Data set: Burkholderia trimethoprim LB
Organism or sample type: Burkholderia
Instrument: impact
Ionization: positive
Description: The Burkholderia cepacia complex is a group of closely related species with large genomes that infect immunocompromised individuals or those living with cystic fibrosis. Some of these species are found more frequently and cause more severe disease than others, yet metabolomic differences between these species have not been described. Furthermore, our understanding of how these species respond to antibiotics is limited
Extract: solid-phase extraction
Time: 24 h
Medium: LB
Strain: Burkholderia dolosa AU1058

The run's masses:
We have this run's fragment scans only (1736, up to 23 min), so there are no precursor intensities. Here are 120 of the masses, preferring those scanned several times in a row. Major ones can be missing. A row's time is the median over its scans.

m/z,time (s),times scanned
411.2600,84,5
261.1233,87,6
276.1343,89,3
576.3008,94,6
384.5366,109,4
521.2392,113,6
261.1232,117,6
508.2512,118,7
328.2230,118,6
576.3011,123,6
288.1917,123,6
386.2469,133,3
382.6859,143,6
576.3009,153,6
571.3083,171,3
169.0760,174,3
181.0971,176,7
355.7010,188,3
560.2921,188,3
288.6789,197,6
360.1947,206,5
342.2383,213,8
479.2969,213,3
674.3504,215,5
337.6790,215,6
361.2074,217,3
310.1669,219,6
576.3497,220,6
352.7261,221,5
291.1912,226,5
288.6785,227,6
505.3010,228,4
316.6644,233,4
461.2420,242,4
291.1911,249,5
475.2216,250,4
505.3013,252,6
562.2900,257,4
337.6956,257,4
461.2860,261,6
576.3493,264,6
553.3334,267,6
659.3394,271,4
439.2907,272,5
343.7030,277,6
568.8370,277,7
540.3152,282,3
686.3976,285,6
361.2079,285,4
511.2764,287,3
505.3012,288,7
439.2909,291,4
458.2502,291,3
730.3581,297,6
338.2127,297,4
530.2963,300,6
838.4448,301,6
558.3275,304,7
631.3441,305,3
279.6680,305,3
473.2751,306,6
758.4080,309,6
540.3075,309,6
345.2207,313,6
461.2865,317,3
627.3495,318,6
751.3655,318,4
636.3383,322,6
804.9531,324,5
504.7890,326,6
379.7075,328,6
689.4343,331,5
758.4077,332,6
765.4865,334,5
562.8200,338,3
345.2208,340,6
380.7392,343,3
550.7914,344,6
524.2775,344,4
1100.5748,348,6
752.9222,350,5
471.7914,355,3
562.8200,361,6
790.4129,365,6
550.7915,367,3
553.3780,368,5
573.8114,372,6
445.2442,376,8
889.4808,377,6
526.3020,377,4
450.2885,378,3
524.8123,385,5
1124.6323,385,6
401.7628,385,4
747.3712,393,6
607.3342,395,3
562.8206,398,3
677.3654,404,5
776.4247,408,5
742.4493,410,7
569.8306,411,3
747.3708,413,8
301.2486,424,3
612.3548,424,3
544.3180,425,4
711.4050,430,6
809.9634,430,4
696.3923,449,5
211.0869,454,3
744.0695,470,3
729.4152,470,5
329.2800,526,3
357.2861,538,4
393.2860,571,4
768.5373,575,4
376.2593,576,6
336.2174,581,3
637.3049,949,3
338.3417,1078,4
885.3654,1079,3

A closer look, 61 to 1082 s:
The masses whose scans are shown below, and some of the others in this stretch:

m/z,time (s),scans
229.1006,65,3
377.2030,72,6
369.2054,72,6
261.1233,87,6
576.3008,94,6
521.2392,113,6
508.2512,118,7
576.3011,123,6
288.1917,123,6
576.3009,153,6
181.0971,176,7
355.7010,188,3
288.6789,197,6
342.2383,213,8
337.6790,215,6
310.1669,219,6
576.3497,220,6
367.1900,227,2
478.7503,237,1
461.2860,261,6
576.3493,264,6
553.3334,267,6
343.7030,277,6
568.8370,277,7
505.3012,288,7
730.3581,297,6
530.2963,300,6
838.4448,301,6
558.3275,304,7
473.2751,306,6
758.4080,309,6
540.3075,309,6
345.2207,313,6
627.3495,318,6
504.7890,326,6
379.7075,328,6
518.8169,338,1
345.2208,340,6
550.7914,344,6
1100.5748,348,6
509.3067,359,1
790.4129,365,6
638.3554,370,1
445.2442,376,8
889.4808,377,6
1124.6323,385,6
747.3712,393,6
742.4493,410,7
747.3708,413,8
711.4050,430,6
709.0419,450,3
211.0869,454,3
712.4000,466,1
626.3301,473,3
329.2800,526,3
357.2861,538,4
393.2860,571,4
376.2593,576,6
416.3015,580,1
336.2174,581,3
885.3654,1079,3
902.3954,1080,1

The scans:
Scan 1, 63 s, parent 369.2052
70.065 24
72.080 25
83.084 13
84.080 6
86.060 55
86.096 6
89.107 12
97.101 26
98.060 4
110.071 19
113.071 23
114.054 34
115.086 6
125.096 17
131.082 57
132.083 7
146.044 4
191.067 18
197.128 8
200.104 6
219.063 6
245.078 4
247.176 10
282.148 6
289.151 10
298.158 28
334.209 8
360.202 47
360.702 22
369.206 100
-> Fragments with one fitting formula: 131.082 C5H11N2O2+, 125.096 C8H13O+, 115.086 C5H11N2O+, 114.054 C5H8NO2+, 113.071 C5H9N2O+, 110.071 C5H8N3+, 98.060 C5H8NO+, 97.101 C7H13+, 89.107 C4H13N2+, 86.096 C5H12N+, 86.060 C4H8NO+, 70.065 C4H8N+. No formula scored well. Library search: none.

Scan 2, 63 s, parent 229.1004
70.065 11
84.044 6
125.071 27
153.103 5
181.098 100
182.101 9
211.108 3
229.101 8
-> Tentatively cyclo(methionylpropyl), CSCCC1NC(=O)C2CCCN2C1=O or a related isomer (C10H16N2O2S, [M+H]+). Confidence 0.60.
Annotated peaks:
- 70.065 = C4H8N+
- 84.044 = C4H6NO+
- 125.071 = C6H9N2O+
- 153.103 = C8H13N2O+
- 181.098 = C9H13N2O2+
- 229.101 = C10H17N2O2S+ precursor

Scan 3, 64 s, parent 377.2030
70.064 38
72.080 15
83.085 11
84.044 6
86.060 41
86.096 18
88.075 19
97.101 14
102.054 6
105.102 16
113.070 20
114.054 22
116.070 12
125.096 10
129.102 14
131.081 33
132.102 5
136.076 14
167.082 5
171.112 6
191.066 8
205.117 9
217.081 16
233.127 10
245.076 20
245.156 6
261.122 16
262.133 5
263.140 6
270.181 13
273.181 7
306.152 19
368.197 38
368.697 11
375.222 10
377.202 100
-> Best ion formula, uncertain: C15H29N4O7+. This spectrum alone may not be enough to confirm it. Confidence 0.56.
Annotated peaks:
- 70.064 = C4H8N+
- 72.080 = C4H10N+
- 83.085 = C6H11+
- 84.044 = C4H6NO+
- 86.060 = C4H8NO+
- 86.096 = C5H12N+
- 88.075 = C4H10NO+
- 97.101 = C7H13+
- 102.054 = C4H8NO2+
- 105.102 = C4H13N2O+
- 113.070 = C5H9N2O+
- 114.054 = C5H8NO2+
- 116.070 = C5H10NO2+
- 125.096 = C8H13O+
- 129.102 = C6H13N2O+
- 131.081 = C5H11N2O2+
- 132.102 = C6H14NO2+
- 136.076 = C8H10NO+
- 167.082 = C8H11N2O2+
- 171.112 = C8H15N2O2+
- 191.066 = C6H11N2O5+
- 217.081 = C8H13N2O5+
- 233.127 = C13H17N2O2+
- 245.076 = C9H13N2O6+
- 270.181 = C13H24N3O3+
- 273.181 = C13H25N2O4+
- 377.202 = C15H29N4O7+ precursor

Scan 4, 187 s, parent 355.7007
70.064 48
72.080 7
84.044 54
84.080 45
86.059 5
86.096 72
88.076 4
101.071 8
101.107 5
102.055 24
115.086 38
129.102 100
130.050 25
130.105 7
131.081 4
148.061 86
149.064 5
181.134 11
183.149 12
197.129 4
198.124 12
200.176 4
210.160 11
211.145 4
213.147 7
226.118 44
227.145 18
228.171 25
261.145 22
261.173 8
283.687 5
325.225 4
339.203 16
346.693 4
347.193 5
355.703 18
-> Fragments with one fitting formula: 148.061 C5H10NO4+, 130.050 C5H8NO3+, 129.102 C6H13N2O+, 115.086 C5H11N2O+, 102.055 C4H8NO2+, 101.071 C4H9N2O+, 86.096 C5H12N+, 84.080 C5H10N+, 84.044 C4H6NO+, 72.080 C4H10N+. No formula scored well. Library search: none.

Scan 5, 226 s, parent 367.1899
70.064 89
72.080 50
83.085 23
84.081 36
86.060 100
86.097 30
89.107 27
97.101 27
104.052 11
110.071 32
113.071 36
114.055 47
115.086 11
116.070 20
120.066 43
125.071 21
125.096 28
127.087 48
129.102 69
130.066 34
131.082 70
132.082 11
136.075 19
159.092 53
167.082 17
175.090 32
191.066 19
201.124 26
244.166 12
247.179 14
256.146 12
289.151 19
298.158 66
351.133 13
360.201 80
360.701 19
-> Fragments with one fitting formula: 159.092 C10H11N2+, 136.075 C8H10NO+, 131.082 C5H11N2O2+, 130.066 C9H8N+, 129.102 C6H13N2O+, 127.087 C6H11N2O+, 125.096 C8H13O+, 125.071 C6H9N2O+, 116.070 C5H10NO2+, 115.086 C5H11N2O+, 114.055 C5H8NO2+, 113.071 C5H9N2O+, 110.071 C5H8N3+, 97.101 C7H13+, 89.107 C4H13N2+, 86.097 C5H12N+, 86.060 C4H8NO+, 84.081 C5H10N+, 83.085 C6H11+, 72.080 C4H10N+. No formula scored well. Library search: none.

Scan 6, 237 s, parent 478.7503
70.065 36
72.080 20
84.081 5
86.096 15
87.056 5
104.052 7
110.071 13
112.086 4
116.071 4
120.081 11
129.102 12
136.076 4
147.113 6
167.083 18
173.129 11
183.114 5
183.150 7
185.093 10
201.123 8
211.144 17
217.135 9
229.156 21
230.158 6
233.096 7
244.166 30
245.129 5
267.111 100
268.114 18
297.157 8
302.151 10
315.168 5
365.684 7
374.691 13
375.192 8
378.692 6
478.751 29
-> Fragments with one fitting formula: 173.129 C8H17N2O2+, 129.102 C6H13N2O+, 110.071 C5H8N3+, 86.096 C5H12N+, 84.081 C5H10N+, 70.065 C4H8N+. No formula scored well. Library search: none.

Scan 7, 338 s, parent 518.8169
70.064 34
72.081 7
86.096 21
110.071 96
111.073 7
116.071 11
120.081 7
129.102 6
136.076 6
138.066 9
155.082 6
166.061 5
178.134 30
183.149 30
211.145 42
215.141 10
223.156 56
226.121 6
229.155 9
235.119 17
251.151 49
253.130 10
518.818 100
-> Fragments with one fitting formula: 138.066 C6H8N3O+, 136.076 C8H10NO+, 116.071 C5H10NO2+, 110.071 C5H8N3+, 86.096 C5H12N+, 72.081 C4H10N+. No formula scored well. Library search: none.

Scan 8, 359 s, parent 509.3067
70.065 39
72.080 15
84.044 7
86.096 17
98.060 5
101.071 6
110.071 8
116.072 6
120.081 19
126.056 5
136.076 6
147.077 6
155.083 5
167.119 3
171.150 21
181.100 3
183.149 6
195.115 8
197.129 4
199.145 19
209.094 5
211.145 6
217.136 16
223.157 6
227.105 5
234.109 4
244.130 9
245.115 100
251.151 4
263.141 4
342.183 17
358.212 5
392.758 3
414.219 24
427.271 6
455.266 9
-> Fragments with one fitting formula: 147.077 C5H11N2O3+, 136.076 C8H10NO+, 110.071 C5H8N3+, 101.071 C4H9N2O+, 98.060 C5H8NO+, 86.096 C5H12N+, 84.044 C4H6NO+, 72.080 C4H10N+, 70.065 C4H8N+. No formula scored well. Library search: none.

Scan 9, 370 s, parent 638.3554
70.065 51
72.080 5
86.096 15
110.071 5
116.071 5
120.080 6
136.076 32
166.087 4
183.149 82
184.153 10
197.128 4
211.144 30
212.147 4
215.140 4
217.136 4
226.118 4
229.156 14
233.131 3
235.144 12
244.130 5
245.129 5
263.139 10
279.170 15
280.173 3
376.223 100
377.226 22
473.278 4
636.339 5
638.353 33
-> Ion C34H48N5O7+, likely [M+H]+ of C34H47N5O7; structure open. Confidence 0.87. Class: Carboxylic acids and derivatives.
Chance of each structure for C34H47N5O7 [M+H]+:
- 0.08 CC(C)CC(NC(=O)C1CCCN1C(=O)C(NC(=O)C(N)Cc1ccc(O)cc1)C(C)C)C(=O)NC(Cc1ccccc1)C(=O)O (in silico)
- 0.05 CCC(C)C(NC(=O)C1CCCN1C(=O)C(NC(=O)C(N)Cc1ccc(O)cc1)C(C)C)C(=O)NC(Cc1ccccc1)C(=O)O (in silico)
- 0.87 other
Annotated peaks:
- 70.065 = C4H8N+
- 72.080 = C4H10N+
- 86.096 = C5H12N+
- 110.071 = C5H8N3+
- 116.071 = C5H10NO2+
- 136.076 = C8H10NO+
- 166.087 = C9H12NO2+
- 197.128 = C10H17N2O2+
- 211.144 = C11H19N2O2+
- 229.156 = C11H21N2O3+
- 235.144 = C13H19N2O2+
- 244.130 = C10H18N3O4+
- 245.129 = C14H17N2O2+
- 263.139 = C14H19N2O3+
- 279.170 = C15H23N2O3+
- 376.223 = C20H30N3O4+
- 638.353 = C34H48N5O7+ precursor

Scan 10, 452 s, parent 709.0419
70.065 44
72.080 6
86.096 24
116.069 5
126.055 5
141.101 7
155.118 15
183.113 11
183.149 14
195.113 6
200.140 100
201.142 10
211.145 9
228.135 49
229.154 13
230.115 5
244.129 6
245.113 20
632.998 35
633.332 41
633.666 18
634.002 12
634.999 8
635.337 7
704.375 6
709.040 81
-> Formula only (level 4): C28H18BrFN8O9, [M+H]+.
Annotated peaks:
- 70.065 = C4H8N+
- 632.998 = C26H14BrN6O9+
- 709.040 = C28H19BrFN8O9+ precursor

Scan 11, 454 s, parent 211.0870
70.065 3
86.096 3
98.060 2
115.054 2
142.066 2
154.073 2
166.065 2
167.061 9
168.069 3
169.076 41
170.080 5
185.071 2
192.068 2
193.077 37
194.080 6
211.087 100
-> Putatively 1-acetyl beta carboline (C13H10N2O, [M+H]+): CC(=O)c1nccc2c1[nH]c1ccccc12. Belongs to Alkaloids and derivatives > Harmala alkaloids.
Annotated peaks:
- 166.065 = C12H8N+
- 167.061 = C11H7N2+
- 169.076 = C11H9N2+
- 185.071 = C11H9N2O+
- 193.077 = C13H9N2+
- 211.087 = C13H11N2O+ precursor

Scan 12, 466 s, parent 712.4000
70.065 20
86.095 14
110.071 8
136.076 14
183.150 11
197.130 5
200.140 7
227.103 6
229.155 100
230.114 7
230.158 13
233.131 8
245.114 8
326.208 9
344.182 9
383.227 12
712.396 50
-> Fragments with one fitting formula: 136.076 C8H10NO+, 110.071 C5H8N3+. No formula scored well. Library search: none.

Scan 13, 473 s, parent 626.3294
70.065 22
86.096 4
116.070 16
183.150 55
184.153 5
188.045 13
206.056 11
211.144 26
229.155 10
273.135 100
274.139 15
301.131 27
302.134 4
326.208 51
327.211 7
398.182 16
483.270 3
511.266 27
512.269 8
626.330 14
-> Ion C31H44N7O7+, likely [M+H]+ of C31H43N7O7; structure open. Confidence 0.94. Class: Carboxylic acids and derivatives.
Annotated peaks:
- 70.065 = C4H8N+
- 86.096 = C5H12N+
- 116.070 = C5H10NO2+
- 188.045 = C9H6N3O2+
- 206.056 = C9H8N3O3+
- 211.144 = C11H19N2O2+
- 229.155 = C11H21N2O3+
- 273.135 = C14H17N4O2+
- 301.131 = C17H19NO4+•
- 398.182 = C20H24N5O4+
- 511.266 = C26H35N6O5+
- 626.330 = C31H44N7O7+ precursor

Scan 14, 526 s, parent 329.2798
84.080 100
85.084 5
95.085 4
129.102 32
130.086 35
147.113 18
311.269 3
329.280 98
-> Ion C18H37N2O3+, likely [M+H]+ of C18H36N2O3; structure open. Confidence 0.80. Class: Carboxylic acids and derivatives.
Chance of each structure for C18H36N2O3 [M+H]+:
- 0.28 Lys-C12:0, CCCCCCCCCCCC(=O)NC(CCCCN)C(=O)O
- 0.05 Lauroyl Lysine, CCCCCCCCCCCC(=O)NCCCCC(N)C(=O)O
- 0.67 other
Annotated peaks:
- 84.080 = C5H10N+
- 95.085 = C7H11+
- 129.102 = C6H13N2O+
- 130.086 = C6H12NO2+
- 147.113 = C6H15N2O2+
- 329.280 = C18H37N2O3+ precursor

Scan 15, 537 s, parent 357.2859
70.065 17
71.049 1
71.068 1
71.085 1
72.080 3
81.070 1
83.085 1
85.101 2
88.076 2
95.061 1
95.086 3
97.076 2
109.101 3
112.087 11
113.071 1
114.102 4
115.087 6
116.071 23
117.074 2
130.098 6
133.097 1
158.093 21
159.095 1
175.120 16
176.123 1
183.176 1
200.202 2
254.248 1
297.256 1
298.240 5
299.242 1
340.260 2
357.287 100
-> Putatively Arg-C12:0 (C18H36N4O3, [M+H]+): CCCCCCCCCCCC(=O)NC(CCCN=C(N)N)C(=O)O Chain, branch and double-bond positions are not determined. Class: Carboxylic acids and derivatives.
Annotated peaks:
- 70.065 = C4H8N+
- 71.049 = C4H7O+
- 71.085 = C5H11+
- 72.080 = C4H10N+
- 81.070 = C6H9+
- 83.085 = C6H11+
- 85.101 = C6H13+
- 88.076 = C4H10NO+
- 95.061 = C5H7N2+
- 95.086 = C7H11+
- 97.076 = C5H9N2+
- 109.101 = C8H13+
- 112.087 = C5H10N3+
- 113.071 = C5H9N2O+
- 114.102 = C5H12N3+
- 115.087 = C5H11N2O+
- 116.071 = C5H10NO2+
- 130.098 = C5H12N3O+
- 133.097 = C5H13N2O2+
- 158.093 = C6H12N3O2+
- 175.120 = C6H15N4O2+
- 200.202 = C12H26NO+
- 254.248 = C16H32NO+
- 340.260 = C18H34N3O3+
- 357.287 = C18H37N4O3+ precursor

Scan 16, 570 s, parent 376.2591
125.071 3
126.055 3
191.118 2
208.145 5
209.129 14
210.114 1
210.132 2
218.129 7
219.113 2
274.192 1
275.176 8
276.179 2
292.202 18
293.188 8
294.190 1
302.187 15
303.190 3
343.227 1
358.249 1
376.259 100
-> The ion is C21H34N3O3+. Confidence 0.94. Class: Benzene and substituted derivatives.
Annotated peaks:
- 125.071 = C6H9N2O+
- 126.055 = C6H8NO2+
- 191.118 = C11H15N2O+
- 208.145 = C11H18N3O+
- 209.129 = C11H17N2O2+
- 218.129 = C12H16N3O+
- 219.113 = C12H15N2O2+
- 274.192 = C16H24N3O+
- 275.176 = C16H23N2O2+
- 292.202 = C16H26N3O2+
- 293.188 = C19H23N3+•
- 302.187 = C17H24N3O2+
- 358.249 = C21H32N3O2+
- 376.259 = C21H34N3O3+ precursor

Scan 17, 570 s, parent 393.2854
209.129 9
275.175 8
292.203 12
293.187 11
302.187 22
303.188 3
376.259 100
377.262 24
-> The ion is C21H37N4O3+. Confidence 0.97. Class: Benzene and substituted derivatives.
Annotated peaks:
- 209.129 = C11H17N2O2+
- 275.175 = C16H23N2O2+
- 292.203 = C16H26N3O2+
- 302.187 = C19H26O3+•
- 376.259 = C21H34N3O3+

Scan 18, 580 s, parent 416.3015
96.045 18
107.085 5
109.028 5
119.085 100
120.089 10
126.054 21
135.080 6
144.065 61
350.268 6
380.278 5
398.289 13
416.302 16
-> Best ion formula, uncertain: C22H42NO6+. Confidence 0.70.
Annotated peaks:
- 96.045 = C5H6NO+
- 107.085 = C8H11+
- 109.028 = C6H5O2+
- 119.085 = C9H11+
- 126.054 = C6H8NO2+
- 135.080 = C9H11O+
- 144.065 = C6H10NO3+
- 350.268 = C21H36NO3+
- 380.278 = C22H38NO4+
- 416.302 = C22H42NO6+ precursor

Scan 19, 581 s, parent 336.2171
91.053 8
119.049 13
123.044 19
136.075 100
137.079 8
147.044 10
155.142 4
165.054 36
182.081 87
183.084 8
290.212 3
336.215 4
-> C19H29NO4, seen as [M+H]+. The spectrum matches C10:0 N-Acyl Tyrosine, CCCCCCCCCC(=O)NC(Cc1ccc(O)cc1)C(=O)O (MSI level 2). Class: Carboxylic acids and derivatives.
Annotated peaks:
- 91.053 = C7H7+ benzyl/tropylium
- 119.049 = C8H7O+
- 123.044 = C7H7O2+
- 136.075 = C8H10NO+ tyrosine immonium
- 147.044 = C9H7O2+
- 155.142 = C10H19O+ from *C(=O)CCCCCCCCC
- 165.054 = C9H9O3+ from *C(Cc1ccc(O)cc1)C(=O)O
- 182.081 = C9H12NO3+ from *NC(Cc1ccc(O)cc1)C(=O)O
- 290.212 = C18H28NO2+
- 336.215 = C19H30NO4+ precursor

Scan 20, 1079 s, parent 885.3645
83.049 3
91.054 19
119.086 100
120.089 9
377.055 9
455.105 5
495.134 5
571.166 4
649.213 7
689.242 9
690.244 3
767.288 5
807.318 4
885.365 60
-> Tentatively CC(C)(c1ccccc1)c1ccc(OP2(=O)OCC3(CO2)COP(=O)(Oc2ccc(C(C)(C)c4ccccc4)cc2C(C)(C)c2ccccc2)OC3)c(C(C)(C)c2ccccc2)c1 (C53H58O8P2, [M+H]+). Confidence 0.55.
Chance of each structure for C53H58O8P2 [M+H]+:
- 0.55 CC(C)(c1ccccc1)c1ccc(OP2(=O)OCC3(CO2)COP(=O)(Oc2ccc(C(C)(C)c4ccccc4)cc2C(C)(C)c2ccccc2)OC3)c(C(C)(C)c2ccccc2)c1
- 0.45 other
Annotated peaks:
- 91.054 = C7H7+
- 119.086 = C9H11+
- 377.055 = C14H19O8P2+
- 455.105 = C27H20O5P+
- 689.242 = C38H43O8P2+
- 767.288 = C44H49O8P2+
- 885.365 = C53H59O8P2+ precursor

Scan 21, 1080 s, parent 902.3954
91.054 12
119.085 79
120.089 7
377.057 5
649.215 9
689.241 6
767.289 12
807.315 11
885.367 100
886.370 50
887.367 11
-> Appears at about the same time as scan 20, and the two masses fit one molecule, C53H58O8P2, as [M+H]+ there and [M+NH4]+ here. The ion is then C53H62NO8P2+.
Annotated peaks:
- 91.054 = C7H7+
- 119.085 = C9H11+
- 377.057 = C21H14O5P+
- 649.215 = C42H34O5P+
- 767.289 = C44H49O8P2+
- 885.367 = C53H59O8P2+

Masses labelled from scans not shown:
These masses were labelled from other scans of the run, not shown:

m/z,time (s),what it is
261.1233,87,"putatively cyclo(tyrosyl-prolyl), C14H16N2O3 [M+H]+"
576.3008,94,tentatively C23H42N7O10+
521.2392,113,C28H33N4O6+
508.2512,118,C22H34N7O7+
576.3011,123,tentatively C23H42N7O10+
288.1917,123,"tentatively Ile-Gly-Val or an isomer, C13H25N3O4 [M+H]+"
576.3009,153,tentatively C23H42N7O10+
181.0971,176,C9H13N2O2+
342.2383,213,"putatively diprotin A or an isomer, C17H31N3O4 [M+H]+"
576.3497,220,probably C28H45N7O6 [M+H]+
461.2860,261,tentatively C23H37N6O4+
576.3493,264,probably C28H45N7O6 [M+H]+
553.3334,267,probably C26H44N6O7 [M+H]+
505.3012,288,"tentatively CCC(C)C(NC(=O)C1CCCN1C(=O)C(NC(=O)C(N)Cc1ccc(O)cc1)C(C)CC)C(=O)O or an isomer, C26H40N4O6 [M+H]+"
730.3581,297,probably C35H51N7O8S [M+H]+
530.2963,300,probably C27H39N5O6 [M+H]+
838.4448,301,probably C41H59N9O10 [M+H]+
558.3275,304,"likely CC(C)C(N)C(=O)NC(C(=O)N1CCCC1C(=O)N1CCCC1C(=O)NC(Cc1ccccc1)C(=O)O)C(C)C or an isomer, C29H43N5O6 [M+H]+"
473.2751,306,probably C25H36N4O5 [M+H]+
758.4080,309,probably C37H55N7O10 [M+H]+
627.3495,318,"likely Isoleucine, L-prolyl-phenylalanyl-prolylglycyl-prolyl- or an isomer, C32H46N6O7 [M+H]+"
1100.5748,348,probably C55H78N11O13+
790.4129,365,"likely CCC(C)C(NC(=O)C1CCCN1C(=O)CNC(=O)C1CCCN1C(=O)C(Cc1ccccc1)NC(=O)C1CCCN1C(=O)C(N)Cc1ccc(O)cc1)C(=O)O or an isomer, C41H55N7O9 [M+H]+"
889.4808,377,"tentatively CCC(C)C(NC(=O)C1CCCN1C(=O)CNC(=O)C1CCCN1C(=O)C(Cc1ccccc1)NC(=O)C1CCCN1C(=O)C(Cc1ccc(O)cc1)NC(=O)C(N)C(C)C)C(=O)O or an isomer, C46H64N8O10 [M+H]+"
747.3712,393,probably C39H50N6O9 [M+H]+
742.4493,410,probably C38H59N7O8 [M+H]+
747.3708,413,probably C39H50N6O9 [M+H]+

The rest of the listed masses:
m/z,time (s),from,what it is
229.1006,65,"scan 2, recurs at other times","tentatively cyclo(methionylpropyl) or an isomer, C10H16N2O2S [M+H]+ (perhaps background, or a peak's tail)"
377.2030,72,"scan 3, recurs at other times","tentatively C15H29N4O7+ (perhaps background, or a peak's tail)"
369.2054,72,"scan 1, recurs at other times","no label (perhaps background, or a peak's tail)"
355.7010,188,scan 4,no label
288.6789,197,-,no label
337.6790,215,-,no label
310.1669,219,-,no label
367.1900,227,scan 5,no label
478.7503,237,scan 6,no label
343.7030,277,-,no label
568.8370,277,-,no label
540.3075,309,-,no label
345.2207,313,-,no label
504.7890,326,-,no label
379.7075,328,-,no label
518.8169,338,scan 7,no label
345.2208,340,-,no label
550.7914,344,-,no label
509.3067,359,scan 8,no label
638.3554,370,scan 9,probably C34H47N5O7 [M+H]+
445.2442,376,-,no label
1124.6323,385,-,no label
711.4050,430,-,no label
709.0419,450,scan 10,probably C28H18BrFN8O9 [M+H]+
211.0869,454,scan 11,"putatively 1-acetyl beta carboline, C13H10N2O [M+H]+"
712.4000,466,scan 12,no label
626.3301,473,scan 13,probably C31H43N7O7 [M+H]+
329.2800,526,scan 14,probably C18H36N2O3 [M+H]+
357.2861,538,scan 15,"putatively Arg-C12:0 or an isomer, C18H36N4O3 [M+H]+"
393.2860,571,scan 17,C21H37N4O3+
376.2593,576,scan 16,C21H34N3O3+
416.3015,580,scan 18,tentatively C22H42NO6+
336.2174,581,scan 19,"putatively C10:0 N-Acyl Tyrosine, C19H29NO4 [M+H]+"
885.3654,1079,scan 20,"tentatively CC(C)(c1ccccc1)c1ccc(OP2(=O)OCC3(CO2)COP(=O)(Oc2ccc(C(C)(C)c4ccccc4)cc2C(C)(C)c2ccccc2)OC3)c(C(C)(C)c2ccccc2)c1, C53H58O8P2 [M+H]+, usually a lab contaminant"
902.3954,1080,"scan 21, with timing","probably [M+NH4]+ of the molecule that gives 885.3654 (C53H58O8P2), usually a lab contaminant"

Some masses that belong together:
- At 1079 s, 2 masses probably come from one molecule, tentatively CC(C)(c1ccccc1)c1ccc(OP2(=O)OCC3(CO2)COP(=O)(Oc2ccc(C(C)(C)c4ccccc4)cc2C(C)(C)c2ccccc2)OC3)c(C(C)(C)c2ccccc2)c1 (C53H58O8P2), usually a lab contaminant: 885.3654 [M+H]+ and 902.3954 [M+NH4]+.